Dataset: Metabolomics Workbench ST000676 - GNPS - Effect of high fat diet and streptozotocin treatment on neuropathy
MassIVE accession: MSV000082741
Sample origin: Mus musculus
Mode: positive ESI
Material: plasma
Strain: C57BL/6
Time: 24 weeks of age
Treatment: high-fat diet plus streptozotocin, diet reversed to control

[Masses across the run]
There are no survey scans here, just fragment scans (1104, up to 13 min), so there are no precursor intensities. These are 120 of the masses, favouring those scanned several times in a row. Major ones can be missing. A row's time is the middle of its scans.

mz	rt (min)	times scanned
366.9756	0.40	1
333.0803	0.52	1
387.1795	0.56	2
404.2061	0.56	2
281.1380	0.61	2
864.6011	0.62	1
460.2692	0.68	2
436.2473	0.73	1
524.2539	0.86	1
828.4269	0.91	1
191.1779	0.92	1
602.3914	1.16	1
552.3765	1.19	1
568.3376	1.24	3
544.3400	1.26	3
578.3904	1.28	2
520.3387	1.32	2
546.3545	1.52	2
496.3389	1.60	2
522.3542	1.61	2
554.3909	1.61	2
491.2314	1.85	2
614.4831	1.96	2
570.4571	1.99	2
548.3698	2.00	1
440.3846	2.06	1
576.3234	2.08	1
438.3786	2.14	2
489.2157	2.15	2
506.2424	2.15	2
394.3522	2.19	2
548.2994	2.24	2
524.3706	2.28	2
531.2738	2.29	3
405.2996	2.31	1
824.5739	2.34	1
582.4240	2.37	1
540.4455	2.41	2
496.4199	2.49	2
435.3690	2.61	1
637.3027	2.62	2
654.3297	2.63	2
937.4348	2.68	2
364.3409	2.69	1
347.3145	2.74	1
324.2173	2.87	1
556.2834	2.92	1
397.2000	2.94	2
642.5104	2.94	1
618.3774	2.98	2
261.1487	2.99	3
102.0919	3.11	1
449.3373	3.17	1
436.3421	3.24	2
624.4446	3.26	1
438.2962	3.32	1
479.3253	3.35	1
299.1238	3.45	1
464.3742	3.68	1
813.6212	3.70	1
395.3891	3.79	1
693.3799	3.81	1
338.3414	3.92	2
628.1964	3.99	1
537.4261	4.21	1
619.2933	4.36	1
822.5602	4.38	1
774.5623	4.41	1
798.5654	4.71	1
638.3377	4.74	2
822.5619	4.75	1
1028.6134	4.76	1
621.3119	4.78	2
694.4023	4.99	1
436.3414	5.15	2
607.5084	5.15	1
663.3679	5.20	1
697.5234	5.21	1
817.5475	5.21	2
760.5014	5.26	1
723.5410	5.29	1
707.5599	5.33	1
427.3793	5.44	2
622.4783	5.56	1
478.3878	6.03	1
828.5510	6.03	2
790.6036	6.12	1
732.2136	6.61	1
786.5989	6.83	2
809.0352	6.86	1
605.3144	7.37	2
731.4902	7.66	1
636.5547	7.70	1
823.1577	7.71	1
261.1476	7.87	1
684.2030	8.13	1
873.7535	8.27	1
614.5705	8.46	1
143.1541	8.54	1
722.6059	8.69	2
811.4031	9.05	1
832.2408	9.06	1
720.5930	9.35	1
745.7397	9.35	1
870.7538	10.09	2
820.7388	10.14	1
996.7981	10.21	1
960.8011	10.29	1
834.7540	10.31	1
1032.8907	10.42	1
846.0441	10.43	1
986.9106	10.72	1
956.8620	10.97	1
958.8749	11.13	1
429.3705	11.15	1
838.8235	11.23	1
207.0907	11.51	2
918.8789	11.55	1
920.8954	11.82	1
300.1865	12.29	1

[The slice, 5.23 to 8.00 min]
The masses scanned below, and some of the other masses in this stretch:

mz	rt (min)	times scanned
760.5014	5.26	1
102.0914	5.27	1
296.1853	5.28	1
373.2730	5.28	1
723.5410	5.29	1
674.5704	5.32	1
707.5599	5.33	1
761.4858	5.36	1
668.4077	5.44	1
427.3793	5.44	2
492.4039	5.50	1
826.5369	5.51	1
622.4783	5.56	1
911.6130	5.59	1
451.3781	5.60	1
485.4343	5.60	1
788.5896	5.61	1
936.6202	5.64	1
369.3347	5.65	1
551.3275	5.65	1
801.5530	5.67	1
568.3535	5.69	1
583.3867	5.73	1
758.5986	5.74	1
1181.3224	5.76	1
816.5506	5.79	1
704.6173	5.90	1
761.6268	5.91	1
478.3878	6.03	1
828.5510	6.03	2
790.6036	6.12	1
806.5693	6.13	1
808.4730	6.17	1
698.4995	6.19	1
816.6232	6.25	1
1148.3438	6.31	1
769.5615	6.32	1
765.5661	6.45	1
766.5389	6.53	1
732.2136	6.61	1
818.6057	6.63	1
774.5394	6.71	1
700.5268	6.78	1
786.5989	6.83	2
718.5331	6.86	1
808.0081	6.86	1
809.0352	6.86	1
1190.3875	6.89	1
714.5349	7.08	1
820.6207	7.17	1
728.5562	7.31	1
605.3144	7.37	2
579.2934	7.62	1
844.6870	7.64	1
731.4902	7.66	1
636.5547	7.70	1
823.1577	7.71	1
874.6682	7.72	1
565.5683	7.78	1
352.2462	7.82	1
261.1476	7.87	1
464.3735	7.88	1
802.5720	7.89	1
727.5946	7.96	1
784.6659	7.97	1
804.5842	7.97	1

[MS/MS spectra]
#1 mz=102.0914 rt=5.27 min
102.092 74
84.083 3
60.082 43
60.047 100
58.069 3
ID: Ion formula probably C5H12NO+.

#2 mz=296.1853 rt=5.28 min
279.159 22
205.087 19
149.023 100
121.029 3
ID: Tentatively Dibutyl phthalate, CCCCOC(=O)c1ccccc1C(=O)OCCCC or a related isomer (C16H22O4, [M+NH4]+). Class: Benzene and substituted derivatives.
Peak assignments:
149.023 C8H5O3+
279.159 C16H23O4+ (loss of NH3)

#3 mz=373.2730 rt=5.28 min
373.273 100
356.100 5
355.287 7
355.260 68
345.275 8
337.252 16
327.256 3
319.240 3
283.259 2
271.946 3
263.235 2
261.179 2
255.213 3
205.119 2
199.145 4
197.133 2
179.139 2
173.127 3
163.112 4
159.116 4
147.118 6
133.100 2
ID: Likely formula C24H36O3 ([M+H]+, ion C24H37O3+). Class: Steroids and steroid derivatives.
Peak assignments:
159.116 C12H15+
163.112 C11H15O+
319.240 C24H31+ (loss of 3 H2O)
337.252 C24H33O+ (loss of 2 H2O)
355.260 C24H35O2+ (loss of H2O)
373.273 C24H37O3+ (precursor)

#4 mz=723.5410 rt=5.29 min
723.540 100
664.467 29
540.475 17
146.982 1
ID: Tentatively the lipid SM 34:2;O2 (C39H77N2O6P, [M+Na]+).
Peak assignments:
664.467 C36H68NNaO6P+ (loss of C3H9N)
723.540 C39H77N2NaO6P+ (precursor)

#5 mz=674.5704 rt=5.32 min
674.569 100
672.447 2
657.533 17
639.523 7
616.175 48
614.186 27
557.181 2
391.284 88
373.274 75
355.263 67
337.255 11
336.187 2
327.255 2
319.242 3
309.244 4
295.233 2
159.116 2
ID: Tentative formulas, best first: C42H76NO5+, score 0.46. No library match.

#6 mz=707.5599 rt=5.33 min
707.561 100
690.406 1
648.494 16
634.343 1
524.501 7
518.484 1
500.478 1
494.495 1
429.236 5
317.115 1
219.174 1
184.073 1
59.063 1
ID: Tentatively the lipid SM 33:1;O3 (C38H77N2O7P, [M+H]+). The selected precursor is its M+2 isotope peak.

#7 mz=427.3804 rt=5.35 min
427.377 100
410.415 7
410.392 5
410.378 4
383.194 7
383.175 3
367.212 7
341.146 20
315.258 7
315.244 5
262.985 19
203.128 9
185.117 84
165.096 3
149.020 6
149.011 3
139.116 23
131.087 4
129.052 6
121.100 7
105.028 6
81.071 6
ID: Likely formula C26H50O4 ([M+H]+, ion C26H51O4+). Class: Fatty Acyls. This scan alone may not settle the call.
Possible structures for C26H50O4 [M+H]+ (probability):
Dioctyl sebacate, CCCCCCCCOC(=O)CCCCCCCCC(=O)OCCCCCCCC, p=0.28
bis (2ethylhexyl) sebacate, CCCCC(CC)COC(=O)CCCCCCCCC(=O)OCC(CC)CCCC, p=0.11
bis(6-methylheptyl) decanedioate, CC(C)CCCCCOC(=O)CCCCCCCCC(=O)OCCCCCC(C)C, p=0.03
other, p=0.58
Peak assignments:
121.100 C9H13+
185.117 C10H17O3+
203.128 C10H19O4+
427.377 C26H51O4+ (precursor)

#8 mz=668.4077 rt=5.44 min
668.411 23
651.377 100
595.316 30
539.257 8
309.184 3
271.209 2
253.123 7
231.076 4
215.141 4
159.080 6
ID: Tentative formulas, best first: C32H59N3NaO10+, score 0.17; C38H58N3O5S+, score 0.09. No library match.

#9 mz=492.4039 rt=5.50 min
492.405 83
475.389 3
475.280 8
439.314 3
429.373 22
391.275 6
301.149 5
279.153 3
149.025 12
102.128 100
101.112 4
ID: Ion formula probably C30H54NO4+. This scan alone may not settle the call.
Peak assignments:
429.373 C29H49O2+ (loss of CH5NO2)
492.405 C30H54NO4+ (precursor)

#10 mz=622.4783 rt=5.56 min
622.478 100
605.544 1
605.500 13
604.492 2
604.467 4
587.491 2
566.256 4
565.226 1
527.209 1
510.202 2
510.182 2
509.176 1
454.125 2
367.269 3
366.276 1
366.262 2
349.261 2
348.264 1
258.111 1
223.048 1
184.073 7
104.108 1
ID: Ion formula probably C33H69NO7P+. This scan alone may not settle the call.

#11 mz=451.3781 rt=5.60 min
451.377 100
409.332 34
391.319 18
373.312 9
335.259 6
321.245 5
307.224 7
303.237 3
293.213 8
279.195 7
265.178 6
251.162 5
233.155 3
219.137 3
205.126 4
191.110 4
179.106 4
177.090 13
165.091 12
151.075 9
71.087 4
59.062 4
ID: Mass differences fit C3H6 to 409.332. Tentative formulas, best first: C28H51O4+, score 0.77. Top candidate: [M+H]+ of C28H50O4. Under C28H51O4+: fragments: 409.332 C25H45O4+, 391.319 C25H43O3+, 373.312 C25H41O2+, 335.259 C21H35O3+, 279.195 C17H27O3+, 251.162 C15H23O3+, 233.155 C15H21O2+, 219.137 C14H19O2+, 179.106 C11H15O2+, 177.090 C11H13O2+, 165.091 C10H13O2+, 151.075 C9H11O2+. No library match.

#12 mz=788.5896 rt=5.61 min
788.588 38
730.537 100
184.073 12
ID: Ion formula probably C42H83N3O8P+.
Possible structures for C42H82N3O8P [M+H]+ (probability):
CCCCCCCCCCCCCCCC(=O)OCC(COP(=O)([O-])OCC[N+](C)(C)C)OC(=O)CCCCCCCCCCCCC1(CCCC)N=N1, p=0.14
CCCCCCCCCCCCCCCCCC(=O)OCC(COP(=O)([O-])OCC[N+](C)(C)C)OC(=O)CCCCCCCCCCC1(CCCC)N=N1, p=0.05
CCCCCCCCCCCCCCCCCC(=O)OCC(COP(=O)([O-])OCC[N+](C)(C)C)OC(=O)CCCCC1(CCCCCCCCCC)N=N1, p=0.03
other, p=0.78
Peak assignments:
184.073 C5H15NO4P+
730.537 C40H77NO8P+ (loss of C2H6N2)
788.588 C42H83N3O8P+ (precursor)

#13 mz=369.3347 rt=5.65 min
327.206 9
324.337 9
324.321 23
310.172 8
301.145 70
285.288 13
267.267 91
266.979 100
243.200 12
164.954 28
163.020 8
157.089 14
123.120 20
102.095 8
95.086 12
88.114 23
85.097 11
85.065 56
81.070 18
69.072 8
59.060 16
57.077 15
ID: Fragments with one fitting formula: 95.086 C7H11+, 85.065 C5H9O+, 81.070 C6H9+, 59.060 C2H7N2+. No confident formula. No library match.

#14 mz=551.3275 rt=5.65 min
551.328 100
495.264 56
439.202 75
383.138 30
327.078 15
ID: [M+H]+ of C34H47O4P; best candidate, uncertain: bis(2,4-ditert-butylphenyl) phenyl phosphate, CC(C)(C)c1ccc(OP(=O)(Oc2ccccc2)Oc2ccc(C(C)(C)C)cc2C(C)(C)C)c(C(C)(C)C)c1. Class: Organic phosphoric acids and derivatives.
Possible structures for C34H47O4P [M+H]+ (probability):
bis(2,4-ditert-butylphenyl) phenyl phosphate, CC(C)(C)c1ccc(OP(=O)(Oc2ccccc2)Oc2ccc(C(C)(C)C)cc2C(C)(C)C)c(C(C)(C)C)c1, p=0.55
other, p=0.45
Peak assignments:
327.078 C18H16O4P+
383.138 C22H24O4P+
439.202 C26H32O4P+
495.264 C30H40O4P+ (loss of C4H8)
551.328 C34H48O4P+ (precursor)

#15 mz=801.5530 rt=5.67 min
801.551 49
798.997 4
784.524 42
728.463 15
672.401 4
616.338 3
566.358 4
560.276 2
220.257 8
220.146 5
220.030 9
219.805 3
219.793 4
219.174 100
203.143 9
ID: [M+NH4]+ of C48H69N3O6; best candidate, uncertain: Irganox 3114, CC(C)(C)c1cc(Cn2c(=O)n(Cc3cc(C(C)(C)C)c(O)c(C(C)(C)C)c3)c(=O)n(Cc3cc(C(C)(C)C)c(O)c(C(C)(C)C)c3)c2=O)cc(C(C)(C)C)c1O. Class: Benzene and substituted derivatives.
Possible structures for C48H69N3O6 [M+NH4]+ (probability):
Irganox 3114, CC(C)(C)c1cc(Cn2c(=O)n(Cc3cc(C(C)(C)C)c(O)c(C(C)(C)C)c3)c(=O)n(Cc3cc(C(C)(C)C)c(O)c(C(C)(C)C)c3)c2=O)cc(C(C)(C)C)c1O, p=0.66
other, p=0.34
Peak assignments:
203.143 C14H19O+
219.174 C15H23O+
672.401 C40H54N3O6+
728.463 C44H62N3O6+ (loss of C4H11N)
784.524 C48H70N3O6+ (loss of NH3)
801.551 C48H73N4O6+ (precursor)

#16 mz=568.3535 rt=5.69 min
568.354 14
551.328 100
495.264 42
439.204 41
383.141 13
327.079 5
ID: Appears at about the same time as scan 14, and the two masses fit one molecule, C34H47O4P, as [M+H]+ there and [M+NH4]+ here. That would make the ion C34H51NO4P+.
Possible structures for C34H47O4P [M+NH4]+ (probability):
bis(2,4-ditert-butylphenyl) phenyl phosphate, CC(C)(C)c1ccc(OP(=O)(Oc2ccccc2)Oc2ccc(C(C)(C)C)cc2C(C)(C)C)c(C(C)(C)C)c1, p=0.22
CC(C)(C)c1ccc(OP(=O)(Oc2ccc(C(C)(C)C)cc2)Oc2ccc(C(C)(C)C)cc2C(C)(C)C)cc1 (in silico), p=0.12
other, p=0.66
Peak assignments:
327.079 C18H16O4P+
383.141 C22H24O4P+
439.204 C26H32O4P+
495.264 C30H40O4P+ (loss of C4H11N)
551.328 C34H48O4P+ (loss of NH3)
568.354 C34H51NO4P+ (precursor)

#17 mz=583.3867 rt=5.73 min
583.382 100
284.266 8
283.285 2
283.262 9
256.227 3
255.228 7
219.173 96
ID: Ion formula probably C33H51N4O5+.
Possible structures for C33H47N3O5 [M+NH4]+ (probability):
CC(C)(C)c1cc(Cn2c(=O)[nH]c(=O)n(Cc3cc(C(C)(C)C)c(O)c(C(C)(C)C)c3)c2=O)cc(C(C)(C)C)c1O, p=0.27
other, p=0.73
Peak assignments:
219.173 C15H23O+
283.262 C18H35O2+
583.382 C33H51N4O5+ (precursor)

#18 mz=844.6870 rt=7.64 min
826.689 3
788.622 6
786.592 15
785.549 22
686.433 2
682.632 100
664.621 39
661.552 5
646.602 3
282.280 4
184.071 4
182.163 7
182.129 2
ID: Likely formula C48H93NO10 ([M+H]+, ion C48H94NO10+).
Peak assignments:
282.280 C18H36NO+
664.621 C42H82NO4+
682.632 C42H84NO5+
788.622 C44H86NO10+ (loss of C4H8)

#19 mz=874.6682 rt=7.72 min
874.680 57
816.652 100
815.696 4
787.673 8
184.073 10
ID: Ion formula probably C52H93NO7P+. This scan alone may not settle the call. Much of the strong signal is not assigned to this ion.

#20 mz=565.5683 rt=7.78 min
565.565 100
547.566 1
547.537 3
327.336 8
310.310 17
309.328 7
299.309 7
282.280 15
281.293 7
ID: [M+H]+ of C36H72N2O2; probably N-[2-(hexadecanoylamino)ethyl]octadecanamide, CCCCCCCCCCCCCCCCCC(=O)NCCNC(=O)CCCCCCCCCCCCCCC or a near isomer.
Peak assignments:
281.293 C18H37N2+
282.280 C18H36NO+
309.328 C20H41N2+
310.310 C20H40NO+
327.336 C20H43N2O+
565.565 C36H73N2O2+ (precursor)

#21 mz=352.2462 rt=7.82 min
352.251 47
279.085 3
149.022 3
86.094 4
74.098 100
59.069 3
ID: Composition C20H34NO4+; not identified further. This scan alone may not settle the call.

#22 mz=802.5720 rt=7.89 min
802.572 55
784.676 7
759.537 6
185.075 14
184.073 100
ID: Composition C45H82NNaO7P+; not identified further. Class: Glycerophospholipids. This ion alone may not settle the call.

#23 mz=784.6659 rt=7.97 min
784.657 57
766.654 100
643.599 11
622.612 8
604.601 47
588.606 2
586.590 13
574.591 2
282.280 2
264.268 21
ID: C46H90NO8+ fits the precursor's mass; [M+H]+ of C46H89NO8. Structure not assigned.
Peak assignments:
264.268 C18H34N+
586.590 C40H76NO+
604.601 C40H78NO2+
622.612 C40H80NO3+
643.599 C43H79O3+
766.654 C46H88NO7+ (loss of H2O)
784.657 C46H90NO8+ (precursor)

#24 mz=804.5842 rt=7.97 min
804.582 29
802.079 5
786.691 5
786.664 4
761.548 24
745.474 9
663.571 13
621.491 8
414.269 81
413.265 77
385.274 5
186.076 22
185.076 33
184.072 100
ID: Composition C45H84NNaO7P+; not identified further. Class: Glycerophospholipids. This ion alone may not settle the call.
Peak assignments:
385.274 C25H37O3+
761.548 C43H79NaO7P+ (loss of C2H5N)
804.582 C45H84NNaO7P+ (precursor)

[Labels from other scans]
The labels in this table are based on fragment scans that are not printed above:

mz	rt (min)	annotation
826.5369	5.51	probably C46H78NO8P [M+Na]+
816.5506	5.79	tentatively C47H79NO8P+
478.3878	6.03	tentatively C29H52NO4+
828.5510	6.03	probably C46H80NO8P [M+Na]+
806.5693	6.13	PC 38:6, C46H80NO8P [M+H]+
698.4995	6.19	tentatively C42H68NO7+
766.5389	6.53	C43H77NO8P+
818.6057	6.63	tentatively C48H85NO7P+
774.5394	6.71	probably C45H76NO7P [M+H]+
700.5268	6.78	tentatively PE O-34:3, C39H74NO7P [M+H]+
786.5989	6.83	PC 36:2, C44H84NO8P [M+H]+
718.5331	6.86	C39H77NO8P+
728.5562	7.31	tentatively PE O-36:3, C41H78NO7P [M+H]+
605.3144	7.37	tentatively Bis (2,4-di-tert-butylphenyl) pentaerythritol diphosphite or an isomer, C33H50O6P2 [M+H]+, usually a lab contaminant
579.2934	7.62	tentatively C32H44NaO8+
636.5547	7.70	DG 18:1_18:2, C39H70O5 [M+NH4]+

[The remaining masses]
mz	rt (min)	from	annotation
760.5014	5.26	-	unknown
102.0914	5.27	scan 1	tentatively C5H12NO+
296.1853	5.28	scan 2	tentatively Dibutyl phthalate or an isomer, C16H22O4 [M+NH4]+, usually a lab contaminant
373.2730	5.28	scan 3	probably C24H36O3 [M+H]+
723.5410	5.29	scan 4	tentatively SM 34:2;O2, C39H77N2O6P [M+Na]+
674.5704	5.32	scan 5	unknown
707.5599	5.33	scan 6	perhaps an isotope peak of C38H78N2O7P+
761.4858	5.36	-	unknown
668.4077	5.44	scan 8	unknown
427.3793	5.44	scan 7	probably C26H50O4 [M+H]+
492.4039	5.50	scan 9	tentatively C30H54NO4+
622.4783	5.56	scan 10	tentatively C33H69NO7P+
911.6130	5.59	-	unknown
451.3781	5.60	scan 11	unknown
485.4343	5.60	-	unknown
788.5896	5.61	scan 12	tentatively C42H83N3O8P+
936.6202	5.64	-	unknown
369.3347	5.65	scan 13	unknown
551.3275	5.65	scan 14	tentatively bis(2,4-ditert-butylphenyl) phenyl phosphate, C34H47O4P [M+H]+, usually a lab contaminant
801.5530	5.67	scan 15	tentatively Irganox 3114, C48H69N3O6 [M+NH4]+, usually a lab contaminant
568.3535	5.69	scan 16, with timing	probably [M+NH4]+ of the molecule that gives 551.3275 (tentatively bis(2,4-ditert-butylphenyl) phenyl phosphate), usually a lab contaminant
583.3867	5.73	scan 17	tentatively C33H51N4O5+
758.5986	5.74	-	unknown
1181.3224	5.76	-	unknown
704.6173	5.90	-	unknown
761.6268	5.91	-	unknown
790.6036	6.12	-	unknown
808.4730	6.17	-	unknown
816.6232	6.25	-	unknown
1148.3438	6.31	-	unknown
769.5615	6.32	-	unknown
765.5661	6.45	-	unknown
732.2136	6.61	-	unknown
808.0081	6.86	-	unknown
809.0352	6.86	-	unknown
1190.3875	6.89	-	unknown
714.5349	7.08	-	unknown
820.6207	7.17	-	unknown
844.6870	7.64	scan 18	probably C48H93NO10 [M+H]+
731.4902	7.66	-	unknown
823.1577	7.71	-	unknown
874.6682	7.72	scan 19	tentatively C52H93NO7P+ (the spectrum may be mixed)
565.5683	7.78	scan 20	likely N-[2-(hexadecanoylamino)ethyl]octadecanamide or an isomer, C36H72N2O2 [M+H]+, usually a lab contaminant
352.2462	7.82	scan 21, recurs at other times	probably C20H34NO4+ (perhaps background, or a peak's tail)
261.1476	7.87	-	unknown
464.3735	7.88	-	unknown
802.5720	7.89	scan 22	probably C45H82NNaO7P+
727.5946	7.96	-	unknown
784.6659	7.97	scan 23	probably C46H89NO8 [M+H]+
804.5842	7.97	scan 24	probably C45H84NNaO7P+

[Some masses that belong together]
- At 5.65 min, 2 masses probably come from one molecule, tentatively bis(2,4-ditert-butylphenyl) phenyl phosphate (C34H47O4P), usually a lab contaminant: 551.3275 [M+H]+ and 568.3535 [M+NH4]+.